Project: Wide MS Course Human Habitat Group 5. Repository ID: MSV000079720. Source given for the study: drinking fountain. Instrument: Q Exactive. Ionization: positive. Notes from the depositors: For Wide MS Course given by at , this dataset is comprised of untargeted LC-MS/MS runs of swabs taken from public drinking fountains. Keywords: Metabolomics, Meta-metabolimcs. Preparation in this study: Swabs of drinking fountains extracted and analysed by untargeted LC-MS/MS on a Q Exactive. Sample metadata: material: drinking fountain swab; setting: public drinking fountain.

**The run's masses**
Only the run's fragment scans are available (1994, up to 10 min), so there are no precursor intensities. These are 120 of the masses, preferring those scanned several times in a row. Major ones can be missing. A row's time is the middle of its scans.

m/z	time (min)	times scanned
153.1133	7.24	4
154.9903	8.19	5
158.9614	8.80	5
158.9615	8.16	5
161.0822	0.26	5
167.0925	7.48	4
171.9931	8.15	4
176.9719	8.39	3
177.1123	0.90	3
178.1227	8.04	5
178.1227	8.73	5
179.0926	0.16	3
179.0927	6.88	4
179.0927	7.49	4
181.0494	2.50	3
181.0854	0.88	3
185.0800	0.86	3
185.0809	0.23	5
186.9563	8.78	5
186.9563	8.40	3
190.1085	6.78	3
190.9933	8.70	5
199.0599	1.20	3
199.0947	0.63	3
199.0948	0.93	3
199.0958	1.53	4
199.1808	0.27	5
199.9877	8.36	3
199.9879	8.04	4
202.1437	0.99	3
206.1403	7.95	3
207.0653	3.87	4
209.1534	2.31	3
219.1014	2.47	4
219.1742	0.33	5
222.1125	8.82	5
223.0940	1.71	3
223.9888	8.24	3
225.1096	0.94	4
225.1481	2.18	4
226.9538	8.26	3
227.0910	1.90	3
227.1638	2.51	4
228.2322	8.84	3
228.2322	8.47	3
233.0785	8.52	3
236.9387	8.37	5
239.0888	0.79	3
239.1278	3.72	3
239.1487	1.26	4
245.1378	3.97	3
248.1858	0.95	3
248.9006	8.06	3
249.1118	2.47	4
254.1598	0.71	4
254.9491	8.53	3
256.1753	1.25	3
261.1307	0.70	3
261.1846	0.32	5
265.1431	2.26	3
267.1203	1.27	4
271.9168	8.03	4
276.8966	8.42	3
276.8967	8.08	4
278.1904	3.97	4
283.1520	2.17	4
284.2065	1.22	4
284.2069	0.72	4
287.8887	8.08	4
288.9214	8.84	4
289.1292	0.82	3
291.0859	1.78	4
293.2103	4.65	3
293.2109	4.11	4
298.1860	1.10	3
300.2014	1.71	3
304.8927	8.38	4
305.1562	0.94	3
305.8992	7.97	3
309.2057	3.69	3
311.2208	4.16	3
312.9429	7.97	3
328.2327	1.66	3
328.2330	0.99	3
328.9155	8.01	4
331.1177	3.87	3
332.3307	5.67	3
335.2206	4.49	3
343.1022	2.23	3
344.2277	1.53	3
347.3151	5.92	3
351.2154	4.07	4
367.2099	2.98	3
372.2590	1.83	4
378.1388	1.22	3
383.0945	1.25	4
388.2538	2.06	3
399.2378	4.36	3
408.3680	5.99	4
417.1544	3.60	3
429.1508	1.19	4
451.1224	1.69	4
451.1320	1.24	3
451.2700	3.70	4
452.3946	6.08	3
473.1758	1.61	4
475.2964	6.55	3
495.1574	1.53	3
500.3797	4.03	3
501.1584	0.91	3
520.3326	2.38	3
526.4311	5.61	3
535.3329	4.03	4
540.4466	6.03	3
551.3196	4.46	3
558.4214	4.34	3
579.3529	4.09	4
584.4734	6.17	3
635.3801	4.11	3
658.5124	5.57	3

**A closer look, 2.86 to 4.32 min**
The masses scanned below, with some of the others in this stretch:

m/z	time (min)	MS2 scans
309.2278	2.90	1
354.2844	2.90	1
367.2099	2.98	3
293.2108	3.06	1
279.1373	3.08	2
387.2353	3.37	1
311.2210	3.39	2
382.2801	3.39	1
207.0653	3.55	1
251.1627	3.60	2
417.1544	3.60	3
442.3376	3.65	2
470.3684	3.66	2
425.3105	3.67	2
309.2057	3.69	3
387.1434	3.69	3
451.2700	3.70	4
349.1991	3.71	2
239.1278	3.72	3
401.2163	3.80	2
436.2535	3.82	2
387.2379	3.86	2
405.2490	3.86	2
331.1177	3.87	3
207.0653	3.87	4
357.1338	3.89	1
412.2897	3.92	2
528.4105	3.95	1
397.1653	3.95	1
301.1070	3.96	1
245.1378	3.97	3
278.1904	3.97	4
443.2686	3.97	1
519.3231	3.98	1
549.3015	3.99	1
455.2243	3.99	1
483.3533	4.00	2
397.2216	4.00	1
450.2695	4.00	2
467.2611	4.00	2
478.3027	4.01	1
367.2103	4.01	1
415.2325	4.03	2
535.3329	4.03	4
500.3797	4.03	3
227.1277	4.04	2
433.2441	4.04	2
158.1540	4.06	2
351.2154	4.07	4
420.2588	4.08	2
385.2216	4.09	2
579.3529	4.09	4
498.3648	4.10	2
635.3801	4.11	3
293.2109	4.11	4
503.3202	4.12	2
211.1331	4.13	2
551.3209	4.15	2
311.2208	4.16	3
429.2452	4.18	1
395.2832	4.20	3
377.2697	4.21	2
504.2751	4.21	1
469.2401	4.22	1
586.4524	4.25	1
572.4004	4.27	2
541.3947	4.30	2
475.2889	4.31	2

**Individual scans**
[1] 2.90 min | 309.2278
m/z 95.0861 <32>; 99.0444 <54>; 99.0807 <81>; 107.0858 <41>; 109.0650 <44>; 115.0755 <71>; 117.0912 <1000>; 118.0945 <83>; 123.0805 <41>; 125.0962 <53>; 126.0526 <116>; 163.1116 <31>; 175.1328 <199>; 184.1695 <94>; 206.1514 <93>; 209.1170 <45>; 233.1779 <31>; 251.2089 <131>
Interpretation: Likely formula C15H32O6 ([M+H]+, ion C15H33O6+). Confidence 0.97. Class: Organooxygen compounds.
Peak assignments: 99.0444 C5H7O2+; 99.0807 C6H11O+; 107.0858 C8H11+; 109.0650 C7H9O+; 115.0755 C6H11O2+; 117.0912 C6H13O2+ (loss of C9H20O4); 123.0805 C8H11O+; 125.0962 C8H13O+; 175.1328 C9H19O3+ (loss of C6H14O3)
Possible structures for C15H32O6 [M+H]+ (probability): 9% OCCCOCCCOCCCOCCCOCCCO; 5% PPG (5), CC(O)COC(C)COC(C)COC(C)COC(C)CO; 86% something else

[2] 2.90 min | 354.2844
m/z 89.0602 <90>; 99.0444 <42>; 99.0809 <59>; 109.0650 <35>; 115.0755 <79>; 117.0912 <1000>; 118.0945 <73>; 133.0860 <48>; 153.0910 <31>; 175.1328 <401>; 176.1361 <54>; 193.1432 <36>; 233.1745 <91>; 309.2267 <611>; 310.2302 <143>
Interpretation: Likely formula C17H36O6 ([M+NH4]+, ion C17H40NO6+). Confidence 0.93.
Peak assignments: 89.0602 C4H9O2+; 99.0444 C5H7O2+; 99.0809 C6H11O+; 115.0755 C6H11O2+; 117.0912 C6H13O2+; 175.1328 C9H19O3+; 309.2267 C15H33O6+ (loss of C2H7N)
Possible structures for C17H36O6 [M+NH4]+ (probability): 17% CCOCC(C)OCC(C)OCC(C)OCC(C)OCC(C)O; 5% CCOC(C)COC(C)COC(C)COC(C)COC(C)CO; 78% something else

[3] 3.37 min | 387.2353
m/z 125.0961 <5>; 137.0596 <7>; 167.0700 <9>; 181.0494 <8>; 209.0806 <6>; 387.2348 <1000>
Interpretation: Likely formula C18H36O7 ([M+Na]+, ion C18H36NaO7+). Confidence 0.92. Class: Organooxygen compounds. Another ion of the same compound would help confirm this.
Peak assignments: 125.0961 C8H13O+; 137.0596 C8H9O2+; 167.0700 C9H11O3+; 387.2348 precursor

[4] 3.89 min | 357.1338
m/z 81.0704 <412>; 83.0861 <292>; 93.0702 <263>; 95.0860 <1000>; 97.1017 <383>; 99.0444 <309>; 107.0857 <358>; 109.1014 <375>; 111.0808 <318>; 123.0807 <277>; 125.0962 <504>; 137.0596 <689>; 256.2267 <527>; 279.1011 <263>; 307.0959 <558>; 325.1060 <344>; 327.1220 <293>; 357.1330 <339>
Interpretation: Likely formula C20H20O6 ([M+H]+, ion C20H21O6+). Confidence 0.73.
Peak assignments: 81.0704 C6H9+; 83.0861 C6H11+; 93.0702 C7H9+; 95.0860 C7H11+; 97.1017 C7H13+; 99.0444 C5H7O2+; 107.0857 C8H11+; 109.1014 C8H13+; 111.0808 C7H11O+; 123.0807 C8H11O+; 125.0962 C8H13O+; 137.0596 C8H9O2+; 279.1011 C18H15O3+ (loss of C2H6O3); 307.0959 C19H15O4+; 327.1220 C19H19O5+ (loss of CH2O); 357.1330 precursor
Possible structures for C20H20O6 [M+H]+ (probability): 21% Pluviatilol, COc1cc(C2OCC3C(c4ccc5c(c4)OCO5)OCC23)ccc1O; 18% Conidendrin, COc1cc(C2c3cc(O)c(OC)cc3CC3C(=O)OCC32)ccc1O; 9% Balanophonin, COc1cc(C2Oc3c(OC)cc(C=CC=O)cc3C2CO)ccc1O; 5% Pluviatolide, COc1cc(CC2C(=O)OCC2Cc2ccc3c(c2)OCO3)ccc1O; 4% Cubebin, OC1OCC(Cc2ccc3c(c2)OCO3)C1Cc1ccc2c(c1)OCO2; 43% something else

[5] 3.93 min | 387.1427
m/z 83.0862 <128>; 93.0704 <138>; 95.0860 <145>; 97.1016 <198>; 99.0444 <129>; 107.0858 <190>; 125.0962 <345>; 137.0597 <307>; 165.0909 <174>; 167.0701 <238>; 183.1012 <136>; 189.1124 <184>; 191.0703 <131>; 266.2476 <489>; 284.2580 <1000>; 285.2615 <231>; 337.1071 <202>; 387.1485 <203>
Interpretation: Ion formula probably C21H23O7+. This scan alone may not settle the call. Confidence 0.73.
Peak assignments: 83.0862 C6H11+; 93.0704 C7H9+; 95.0860 C7H11+; 97.1016 C7H13+; 99.0444 C5H7O2+; 107.0858 C8H11+; 125.0962 C8H13O+; 137.0597 C8H9O2+; 165.0909 C10H13O2+; 167.0701 C9H11O3+; 183.1012 C10H15O3+; 189.1124 C9H17O4+ (loss of C12H6O3); 191.0703 C11H11O3+ (loss of C10H12O4); 337.1071 C20H17O5+; 387.1485 precursor

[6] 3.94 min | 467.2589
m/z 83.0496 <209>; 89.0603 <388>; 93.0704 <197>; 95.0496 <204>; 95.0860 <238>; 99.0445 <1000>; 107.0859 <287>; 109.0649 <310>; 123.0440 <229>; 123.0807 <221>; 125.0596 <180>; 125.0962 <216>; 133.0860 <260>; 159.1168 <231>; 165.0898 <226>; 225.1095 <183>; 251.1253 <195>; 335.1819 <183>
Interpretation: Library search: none. No confident formula. Low-mass fragments fit 159.1168 C12H15+, 125.0962 C8H13O+, 125.0596 C7H9O2+, 123.0807 C8H11O+, 123.0440 C7H7O2+, 109.0649 C7H9O+, 107.0859 C8H11+, 99.0445 C5H7O2+, 95.0860 C7H11+, 95.0496 C6H7O+, 93.0704 C7H9+, 89.0603 C4H9O2+, 83.0496 C5H7O+. Often a marker: 89.0603 (polyethylene glycol unit); isomers are possible.

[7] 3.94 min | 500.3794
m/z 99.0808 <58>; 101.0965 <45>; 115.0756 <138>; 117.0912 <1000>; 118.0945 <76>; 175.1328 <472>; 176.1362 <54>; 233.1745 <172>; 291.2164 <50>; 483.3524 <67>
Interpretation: Likely PPG (8), CC(O)COC(C)COC(C)COC(C)COC(C)COC(C)COC(C)COC(C)CO (C24H50O9, [M+NH4]+). Confidence 0.77. Class: Organooxygen compounds.
Peak assignments: 99.0808 C6H11O+; 101.0965 C6H13O+; 115.0756 C6H11O2+; 117.0912 C6H13O2+; 175.1328 C9H19O3+; 233.1745 C12H25O4+; 483.3524 C24H51O9+ (loss of NH3)
Possible structures for C24H50O9 [M+NH4]+ (probability): 77% PPG (8), CC(O)COC(C)COC(C)COC(C)COC(C)COC(C)COC(C)COC(C)CO; 5% OCCCOCCCOCCCOCCCOCCCOCCCOCCCOCCCO; 4% CC(O)COC(C)COC(C)COC(C)COCC(C)OCC(C)OCC(C)OCC(C)O; 14% something else

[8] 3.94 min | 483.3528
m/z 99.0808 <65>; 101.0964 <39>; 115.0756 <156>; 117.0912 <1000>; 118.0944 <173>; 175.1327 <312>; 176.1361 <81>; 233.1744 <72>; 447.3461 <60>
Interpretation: Appears at about the same time as scan 7, and together they fit one molecule, C24H50O9, as [M+NH4]+ there and [M+H]+ here. Tentatively PPG (8), CC(O)COC(C)COC(C)COC(C)COC(C)COC(C)COC(C)COC(C)CO (C24H50O9, [M+H]+). Confidence 0.62. Class: Organooxygen compounds.
Peak assignments: 99.0808 C6H11O+; 115.0756 C6H11O2+; 117.0912 C6H13O2+; 175.1327 C9H19O3+; 233.1744 C12H25O4+
Possible structures for C24H50O9 [M+H]+ (probability): 62% PPG (8), CC(O)COC(C)COC(C)COC(C)COC(C)COC(C)COC(C)COC(C)CO; 6% CC(O)COC(C)COC(C)COC(C)COCC(C)OCC(C)OCC(C)OCC(C)O; 6% OCCCOCCCOCCCOCCCOCCCOCCCOCCCOCCCO; 26% something else

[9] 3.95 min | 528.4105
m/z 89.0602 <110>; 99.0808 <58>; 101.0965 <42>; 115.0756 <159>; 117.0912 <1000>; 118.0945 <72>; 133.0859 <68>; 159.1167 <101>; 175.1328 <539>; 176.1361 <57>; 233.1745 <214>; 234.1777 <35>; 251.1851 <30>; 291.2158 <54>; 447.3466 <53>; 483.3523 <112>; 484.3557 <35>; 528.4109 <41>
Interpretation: Likely formula C26H54O9 ([M+NH4]+, ion C26H58NO9+). Confidence 0.85. Class: Organooxygen compounds.
Peak assignments: 89.0602 C4H9O2+; 99.0808 C6H11O+; 101.0965 C6H13O+; 115.0756 C6H11O2+; 117.0912 C6H13O2+; 159.1167 C12H15+; 175.1328 C9H19O3+; 233.1745 C12H25O4+; 483.3523 C24H51O9+ (loss of C2H7N); 528.4109 precursor
Possible structures for C26H54O9 [M+NH4]+ (probability): 24% CCOCC(C)OCC(C)OCC(C)OCC(C)OCC(C)OCC(C)OCC(C)OCC(C)O; 15% CCOC(C)COC(C)COC(C)COC(C)COC(C)COC(C)COC(C)COC(C)CO; 61% something else

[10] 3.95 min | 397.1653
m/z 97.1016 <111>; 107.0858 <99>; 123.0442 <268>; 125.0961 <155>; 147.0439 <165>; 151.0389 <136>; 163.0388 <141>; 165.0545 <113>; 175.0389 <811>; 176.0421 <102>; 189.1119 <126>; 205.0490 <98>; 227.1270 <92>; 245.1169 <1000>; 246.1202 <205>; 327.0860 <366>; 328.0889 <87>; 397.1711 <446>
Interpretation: Ion formula probably C23H25O6+. Confidence 0.68.
Peak assignments: 97.1016 C7H13+; 107.0858 C8H11+; 123.0442 C7H7O2+; 125.0961 C8H13O+; 147.0439 C9H7O2+; 151.0389 C8H7O3+; 163.0388 C9H7O3+; 165.0545 C9H9O3+; 175.0389 C10H7O3+; 189.1119 C9H17O4+; 205.0490 C11H9O4+ (loss of C12H16O2); 245.1169 C15H17O3+ (loss of C8H8O3); 327.0860 C18H15O6+ (loss of C5H10)

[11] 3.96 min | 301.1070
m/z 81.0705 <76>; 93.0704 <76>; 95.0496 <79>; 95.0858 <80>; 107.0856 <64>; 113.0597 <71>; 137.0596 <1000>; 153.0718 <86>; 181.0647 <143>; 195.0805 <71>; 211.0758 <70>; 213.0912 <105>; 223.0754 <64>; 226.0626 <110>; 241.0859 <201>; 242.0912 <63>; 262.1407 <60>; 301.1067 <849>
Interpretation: Ion formula probably C17H17O5+. Confidence 0.80.
Peak assignments: 81.0705 C6H9+; 93.0704 C7H9+; 95.0496 C6H7O+; 95.0858 C7H11+; 107.0856 C8H11+ (loss of C9H6O5); 113.0597 C6H9O2+ (loss of C11H8O3); 137.0596 C8H9O2+ (loss of C9H8O3); 181.0647 C13H9O+ (loss of C4H8O4); 195.0805 C14H11O+ (loss of C3H6O4); 211.0758 C14H11O2+ (loss of C3H6O3); 213.0912 C14H13O2+ (loss of C3H4O3); 223.0754 C15H11O2+ (loss of C2H6O3); 226.0626 C14H10O3+•; 241.0859 C15H13O3+ (loss of C2H4O2); 301.1067 precursor
Possible structures for C17H16O5 [M+H]+ (probability): 8% 2,3-bis(4-hydroxy-3-methoxyphenyl)prop-2-enal, COc1cc(C=C(C=O)c2ccc(O)c(OC)c2)ccc1O; 4% COc1cc(C=Cc2cc(C=O)c(O)c(OC)c2)ccc1O; 88% something else

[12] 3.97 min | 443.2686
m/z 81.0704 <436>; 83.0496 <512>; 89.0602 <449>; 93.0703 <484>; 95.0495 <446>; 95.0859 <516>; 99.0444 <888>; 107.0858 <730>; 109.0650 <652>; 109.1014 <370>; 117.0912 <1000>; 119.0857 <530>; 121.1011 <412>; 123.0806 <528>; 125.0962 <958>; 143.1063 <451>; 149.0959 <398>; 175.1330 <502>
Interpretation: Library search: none. No confident formula. Low-mass fragments fit 125.0962 C8H13O+, 123.0806 C8H11O+, 121.1011 C9H13+, 119.0857 C9H11+, 117.0912 C6H13O2+, 109.1014 C8H13+, 109.0650 C7H9O+, 107.0858 C8H11+, 99.0444 C5H7O2+, 95.0859 C7H11+, 95.0495 C6H7O+, 93.0703 C7H9+, 89.0602 C4H9O2+, 83.0496 C5H7O+, 81.0704 C6H9+. Often a marker: 89.0602 (polyethylene glycol unit); isomers are possible.

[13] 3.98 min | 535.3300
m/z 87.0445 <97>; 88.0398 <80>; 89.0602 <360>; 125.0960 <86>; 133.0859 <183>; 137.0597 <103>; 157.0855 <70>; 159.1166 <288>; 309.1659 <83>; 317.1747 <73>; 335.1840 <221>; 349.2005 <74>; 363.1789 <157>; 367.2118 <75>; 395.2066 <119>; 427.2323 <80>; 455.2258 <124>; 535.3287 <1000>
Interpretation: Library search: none. No confident formula. Low-mass fragments fit 159.1166 C12H15+, 125.0960 C8H13O+, 89.0602 C4H9O2+, 88.0398 C3H6NO2+, 87.0445 C4H7O2+. Often a marker: 89.0602 (polyethylene glycol unit); isomers are possible.

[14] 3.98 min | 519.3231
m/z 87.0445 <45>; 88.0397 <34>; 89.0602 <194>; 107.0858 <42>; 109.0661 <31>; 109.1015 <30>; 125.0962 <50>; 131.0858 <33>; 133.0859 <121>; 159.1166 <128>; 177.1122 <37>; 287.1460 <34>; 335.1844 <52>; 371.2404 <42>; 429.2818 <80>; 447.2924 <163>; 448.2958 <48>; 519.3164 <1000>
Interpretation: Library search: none. No confident formula. Low-mass fragments fit 159.1166 C12H15+, 131.0858 C10H11+, 125.0962 C8H13O+, 109.1015 C8H13+, 107.0858 C8H11+, 89.0602 C4H9O2+, 88.0397 C3H6NO2+, 87.0445 C4H7O2+. Often a marker: 89.0602 (polyethylene glycol unit); isomers are possible.

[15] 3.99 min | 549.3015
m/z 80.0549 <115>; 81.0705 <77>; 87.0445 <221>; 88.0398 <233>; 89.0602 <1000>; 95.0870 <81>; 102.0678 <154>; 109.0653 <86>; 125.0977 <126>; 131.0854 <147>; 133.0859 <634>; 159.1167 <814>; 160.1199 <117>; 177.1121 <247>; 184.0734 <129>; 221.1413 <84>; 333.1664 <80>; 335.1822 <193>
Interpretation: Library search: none. Tentative formulas, best first: C25H45N2O11+ 0.21. Low-mass fragments fit 159.1167 C12H15+, 131.0854 C10H11+, 109.0653 C7H9O+, 89.0602 C4H9O2+, 88.0398 C3H6NO2+, 87.0445 C4H7O2+, 81.0705 C6H9+. Often a marker: 89.0602 (polyethylene glycol unit); isomers are possible.

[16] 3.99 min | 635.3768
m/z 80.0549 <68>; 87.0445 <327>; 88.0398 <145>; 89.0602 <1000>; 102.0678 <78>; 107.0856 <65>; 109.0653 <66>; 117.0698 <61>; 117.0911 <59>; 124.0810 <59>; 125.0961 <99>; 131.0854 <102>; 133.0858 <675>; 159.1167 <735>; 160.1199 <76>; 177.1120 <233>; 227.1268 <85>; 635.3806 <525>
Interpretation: Ion formula probably C35H55O10+. This scan alone may not settle the call. Confidence 0.69.
Peak assignments: 87.0445 C4H7O2+; 107.0856 C8H11+; 109.0653 C7H9O+; 117.0698 C9H9+; 117.0911 C6H13O2+; 125.0961 C8H13O+; 131.0854 C10H11+; 159.1167 C12H15+; 635.3806 precursor

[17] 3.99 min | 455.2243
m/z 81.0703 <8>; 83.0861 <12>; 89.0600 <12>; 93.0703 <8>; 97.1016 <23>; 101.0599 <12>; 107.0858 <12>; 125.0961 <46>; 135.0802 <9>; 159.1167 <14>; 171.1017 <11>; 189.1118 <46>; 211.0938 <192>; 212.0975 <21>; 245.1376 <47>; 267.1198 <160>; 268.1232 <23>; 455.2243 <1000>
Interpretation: Ion formula probably C21H36NaO9+.
Peak assignments: 81.0703 C6H9+; 83.0861 C6H11+; 89.0600 C4H9O2+; 93.0703 C7H9+; 97.1016 C7H13+; 101.0599 C5H9O2+; 107.0858 C8H11+; 125.0961 C8H13O+; 135.0802 C9H11O+; 159.1167 C12H15+; 171.1017 C9H15O3+; 189.1118 C9H17O4+; 211.0938 C9H16NaO4+; 267.1198 C12H20NaO5+ (loss of C9H16O4); 455.2243 precursor

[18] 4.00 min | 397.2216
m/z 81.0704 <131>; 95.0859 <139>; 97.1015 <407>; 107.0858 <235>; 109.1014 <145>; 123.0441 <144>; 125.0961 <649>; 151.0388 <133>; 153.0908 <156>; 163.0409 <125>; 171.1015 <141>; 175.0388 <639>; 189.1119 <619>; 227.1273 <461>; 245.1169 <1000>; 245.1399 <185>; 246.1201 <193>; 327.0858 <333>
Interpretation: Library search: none. No confident formula. Low-mass fragments fit 171.1015 C9H15O3+, 125.0961 C8H13O+, 123.0441 C7H7O2+, 109.1014 C8H13+, 107.0858 C8H11+, 97.1015 C7H13+, 95.0859 C7H11+, 81.0704 C6H9+.

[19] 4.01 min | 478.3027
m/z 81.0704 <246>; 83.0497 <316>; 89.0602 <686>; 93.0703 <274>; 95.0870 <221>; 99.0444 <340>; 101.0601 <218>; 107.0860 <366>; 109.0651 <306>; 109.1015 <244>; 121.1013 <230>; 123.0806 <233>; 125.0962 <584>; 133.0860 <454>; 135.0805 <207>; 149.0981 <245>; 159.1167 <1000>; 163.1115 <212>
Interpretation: Ion formula probably C23H44NO9+. Confidence 0.58.
Peak assignments: 81.0704 C6H9+; 83.0497 C5H7O+; 89.0602 C4H9O2+; 93.0703 C7H9+; 99.0444 C5H7O2+; 101.0601 C5H9O2+; 107.0860 C8H11+; 109.0651 C7H9O+; 109.1015 C8H13+; 121.1013 C9H13+; 123.0806 C8H11O+; 125.0962 C8H13O+; 135.0805 C9H11O+; 159.1167 C12H15+; 163.1115 C11H15O+

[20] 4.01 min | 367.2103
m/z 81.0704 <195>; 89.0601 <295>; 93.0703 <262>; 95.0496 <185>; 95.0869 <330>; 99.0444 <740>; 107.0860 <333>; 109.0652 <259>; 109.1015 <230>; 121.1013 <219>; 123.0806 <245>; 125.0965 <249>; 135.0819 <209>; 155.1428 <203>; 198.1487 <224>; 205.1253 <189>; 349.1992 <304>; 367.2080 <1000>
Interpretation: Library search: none. No confident formula. Low-mass fragments fit 125.0965 C8H13O+, 123.0806 C8H11O+, 121.1013 C9H13+, 109.1015 C8H13+, 109.0652 C7H9O+, 107.0860 C8H11+, 99.0444 C5H7O2+, 95.0496 C6H7O+, 93.0703 C7H9+, 89.0601 C4H9O2+, 81.0704 C6H9+. Often a marker: 89.0601 (polyethylene glycol unit); isomers are possible.

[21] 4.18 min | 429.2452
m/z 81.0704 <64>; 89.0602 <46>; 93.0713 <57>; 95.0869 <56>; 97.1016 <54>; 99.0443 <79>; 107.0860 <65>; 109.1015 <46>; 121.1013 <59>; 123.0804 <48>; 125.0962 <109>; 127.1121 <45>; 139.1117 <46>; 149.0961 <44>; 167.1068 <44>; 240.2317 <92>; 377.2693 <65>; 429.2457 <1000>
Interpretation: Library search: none. No confident formula. Low-mass fragments fit 149.0961 C10H13O+, 139.1117 C9H15O+, 127.1121 C8H15O+, 125.0962 C8H13O+, 123.0804 C8H11O+, 121.1013 C9H13+, 109.1015 C8H13+, 107.0860 C8H11+, 99.0443 C5H7O2+, 97.1016 C7H13+, 89.0602 C4H9O2+, 81.0704 C6H9+. Often a marker: 89.0602 (polyethylene glycol unit); isomers are possible.

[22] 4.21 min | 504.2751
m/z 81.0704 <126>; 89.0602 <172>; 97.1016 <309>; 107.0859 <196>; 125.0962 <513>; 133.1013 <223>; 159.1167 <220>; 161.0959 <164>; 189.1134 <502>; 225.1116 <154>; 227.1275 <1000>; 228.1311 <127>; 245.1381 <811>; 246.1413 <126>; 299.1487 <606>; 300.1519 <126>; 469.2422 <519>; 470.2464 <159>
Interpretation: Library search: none. No confident formula. Low-mass fragments fit 159.1167 C12H15+, 125.0962 C8H13O+, 107.0859 C8H11+, 97.1016 C7H13+, 89.0602 C4H9O2+, 81.0704 C6H9+. Often a marker: 89.0602 (polyethylene glycol unit); isomers are possible.

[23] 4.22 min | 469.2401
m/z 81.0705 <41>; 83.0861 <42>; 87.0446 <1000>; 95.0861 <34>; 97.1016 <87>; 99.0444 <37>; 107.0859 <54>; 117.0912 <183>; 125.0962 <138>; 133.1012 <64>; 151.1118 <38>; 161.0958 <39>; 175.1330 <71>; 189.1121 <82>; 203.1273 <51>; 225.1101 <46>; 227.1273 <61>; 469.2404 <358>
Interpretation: Ion formula probably C22H38NaO9+.
Peak assignments: 81.0705 C6H9+; 83.0861 C6H11+; 87.0446 C4H7O2+; 97.1016 C7H13+; 107.0859 C8H11+; 117.0912 C6H13O2+; 125.0962 C8H13O+; 175.1330 C9H19O3+; 189.1121 C9H17O4+; 203.1273 C10H19O4+; 225.1101 C10H18NaO4+; 227.1273 C12H19O4+; 469.2404 precursor

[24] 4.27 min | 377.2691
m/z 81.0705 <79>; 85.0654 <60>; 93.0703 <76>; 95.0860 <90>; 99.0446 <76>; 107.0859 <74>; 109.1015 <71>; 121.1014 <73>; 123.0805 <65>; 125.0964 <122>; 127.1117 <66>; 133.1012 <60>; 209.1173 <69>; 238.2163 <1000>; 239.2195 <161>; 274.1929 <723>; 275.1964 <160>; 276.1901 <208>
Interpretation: Ion formula probably C23H37O4+. This scan alone may not settle the call. Much of the strong signal is not assigned to this ion.

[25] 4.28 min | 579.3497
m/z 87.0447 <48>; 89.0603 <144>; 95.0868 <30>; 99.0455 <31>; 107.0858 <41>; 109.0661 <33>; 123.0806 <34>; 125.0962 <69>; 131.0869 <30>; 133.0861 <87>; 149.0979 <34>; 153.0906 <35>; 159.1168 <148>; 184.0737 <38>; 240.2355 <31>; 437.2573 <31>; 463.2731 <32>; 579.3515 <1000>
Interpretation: Ion formula probably C32H51O9+. This scan alone may not settle the call.

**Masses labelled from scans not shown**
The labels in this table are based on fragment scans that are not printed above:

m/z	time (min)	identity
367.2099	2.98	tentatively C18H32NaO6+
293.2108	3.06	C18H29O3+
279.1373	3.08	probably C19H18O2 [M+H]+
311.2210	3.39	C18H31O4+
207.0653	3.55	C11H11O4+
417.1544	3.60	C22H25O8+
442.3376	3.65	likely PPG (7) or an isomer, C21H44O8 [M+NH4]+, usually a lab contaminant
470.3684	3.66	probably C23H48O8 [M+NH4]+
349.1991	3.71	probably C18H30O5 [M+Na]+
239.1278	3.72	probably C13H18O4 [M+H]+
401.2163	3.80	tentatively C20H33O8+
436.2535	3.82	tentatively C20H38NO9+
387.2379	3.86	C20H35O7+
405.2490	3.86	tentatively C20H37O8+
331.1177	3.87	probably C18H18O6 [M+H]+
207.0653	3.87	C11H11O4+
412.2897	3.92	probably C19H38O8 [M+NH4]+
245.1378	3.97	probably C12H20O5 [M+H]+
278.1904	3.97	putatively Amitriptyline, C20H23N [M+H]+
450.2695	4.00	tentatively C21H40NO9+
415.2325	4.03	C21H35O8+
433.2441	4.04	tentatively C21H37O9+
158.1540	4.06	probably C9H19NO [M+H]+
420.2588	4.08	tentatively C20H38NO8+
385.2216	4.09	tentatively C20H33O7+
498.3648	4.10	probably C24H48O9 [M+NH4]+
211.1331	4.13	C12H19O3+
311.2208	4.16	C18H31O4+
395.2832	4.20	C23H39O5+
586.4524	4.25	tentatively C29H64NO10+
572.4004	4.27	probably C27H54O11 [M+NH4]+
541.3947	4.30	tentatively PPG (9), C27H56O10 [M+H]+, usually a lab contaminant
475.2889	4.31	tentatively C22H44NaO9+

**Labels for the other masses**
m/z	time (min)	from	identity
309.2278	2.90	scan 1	probably C15H32O6 [M+H]+
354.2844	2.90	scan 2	probably C17H36O6 [M+NH4]+
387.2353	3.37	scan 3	probably C18H36O7 [M+Na]+
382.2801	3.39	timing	probably [M+NH4]+ of the molecule that gives 387.2353 (C18H36O7)
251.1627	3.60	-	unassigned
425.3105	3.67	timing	probably [M+H]+ of the molecule that gives 442.3376 (likely PPG (7) or an isomer), usually a lab contaminant
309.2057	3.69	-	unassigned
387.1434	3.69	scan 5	tentatively C21H23O7+
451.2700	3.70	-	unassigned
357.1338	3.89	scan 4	probably C20H20O6 [M+H]+
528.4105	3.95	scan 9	probably C26H54O9 [M+NH4]+
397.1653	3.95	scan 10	tentatively C23H25O6+
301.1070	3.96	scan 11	tentatively C17H17O5+
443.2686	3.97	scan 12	unassigned
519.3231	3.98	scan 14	unassigned
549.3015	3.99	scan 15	unassigned
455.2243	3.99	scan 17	tentatively C21H36NaO9+
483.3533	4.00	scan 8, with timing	probably [M+H]+ of the molecule that gives 500.3797 (likely PPG (8)), usually a lab contaminant
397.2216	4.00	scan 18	unassigned
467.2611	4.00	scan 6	unassigned
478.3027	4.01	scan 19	tentatively C23H44NO9+
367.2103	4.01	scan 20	unassigned
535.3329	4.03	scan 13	unassigned
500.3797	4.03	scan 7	likely PPG (8), C24H50O9 [M+NH4]+, usually a lab contaminant
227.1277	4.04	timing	probably [M+H-H2O]+ of the molecule that gives 245.1378 (C12H20O5)
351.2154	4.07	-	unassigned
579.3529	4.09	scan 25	tentatively C32H51O9+
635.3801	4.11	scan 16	tentatively C35H55O10+
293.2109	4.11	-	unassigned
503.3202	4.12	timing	probably [M+Na]+ of the molecule that gives 498.3648 (C24H48O9)
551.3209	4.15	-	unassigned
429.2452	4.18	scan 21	unassigned
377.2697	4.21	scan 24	tentatively C23H37O4+ (the spectrum may be mixed)
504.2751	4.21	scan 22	unassigned
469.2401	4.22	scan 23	tentatively C22H38NaO9+

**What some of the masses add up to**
- At 3.37 min, 2 masses probably come from one molecule, C18H36O7: 387.2353 [M+Na]+ and 382.2801 [M+NH4]+.
- At 3.65 min, 2 masses probably come from one molecule, likely PPG (7) or an isomer (C21H44O8), usually a lab contaminant: 442.3376 [M+NH4]+ and 425.3105 [M+H]+.
- At 3.97 min, 2 masses probably come from one molecule, C12H20O5: 245.1378 [M+H]+ and 227.1277 [M+H-H2O]+.
- At 4.03 min, 2 masses probably come from one molecule, likely PPG (8) (C24H50O9), usually a lab contaminant: 500.3797 [M+NH4]+ and 483.3533 [M+H]+.
- At 4.10 min, 2 masses probably come from one molecule, C24H48O9: 498.3648 [M+NH4]+ and 503.3202 [M+Na]+.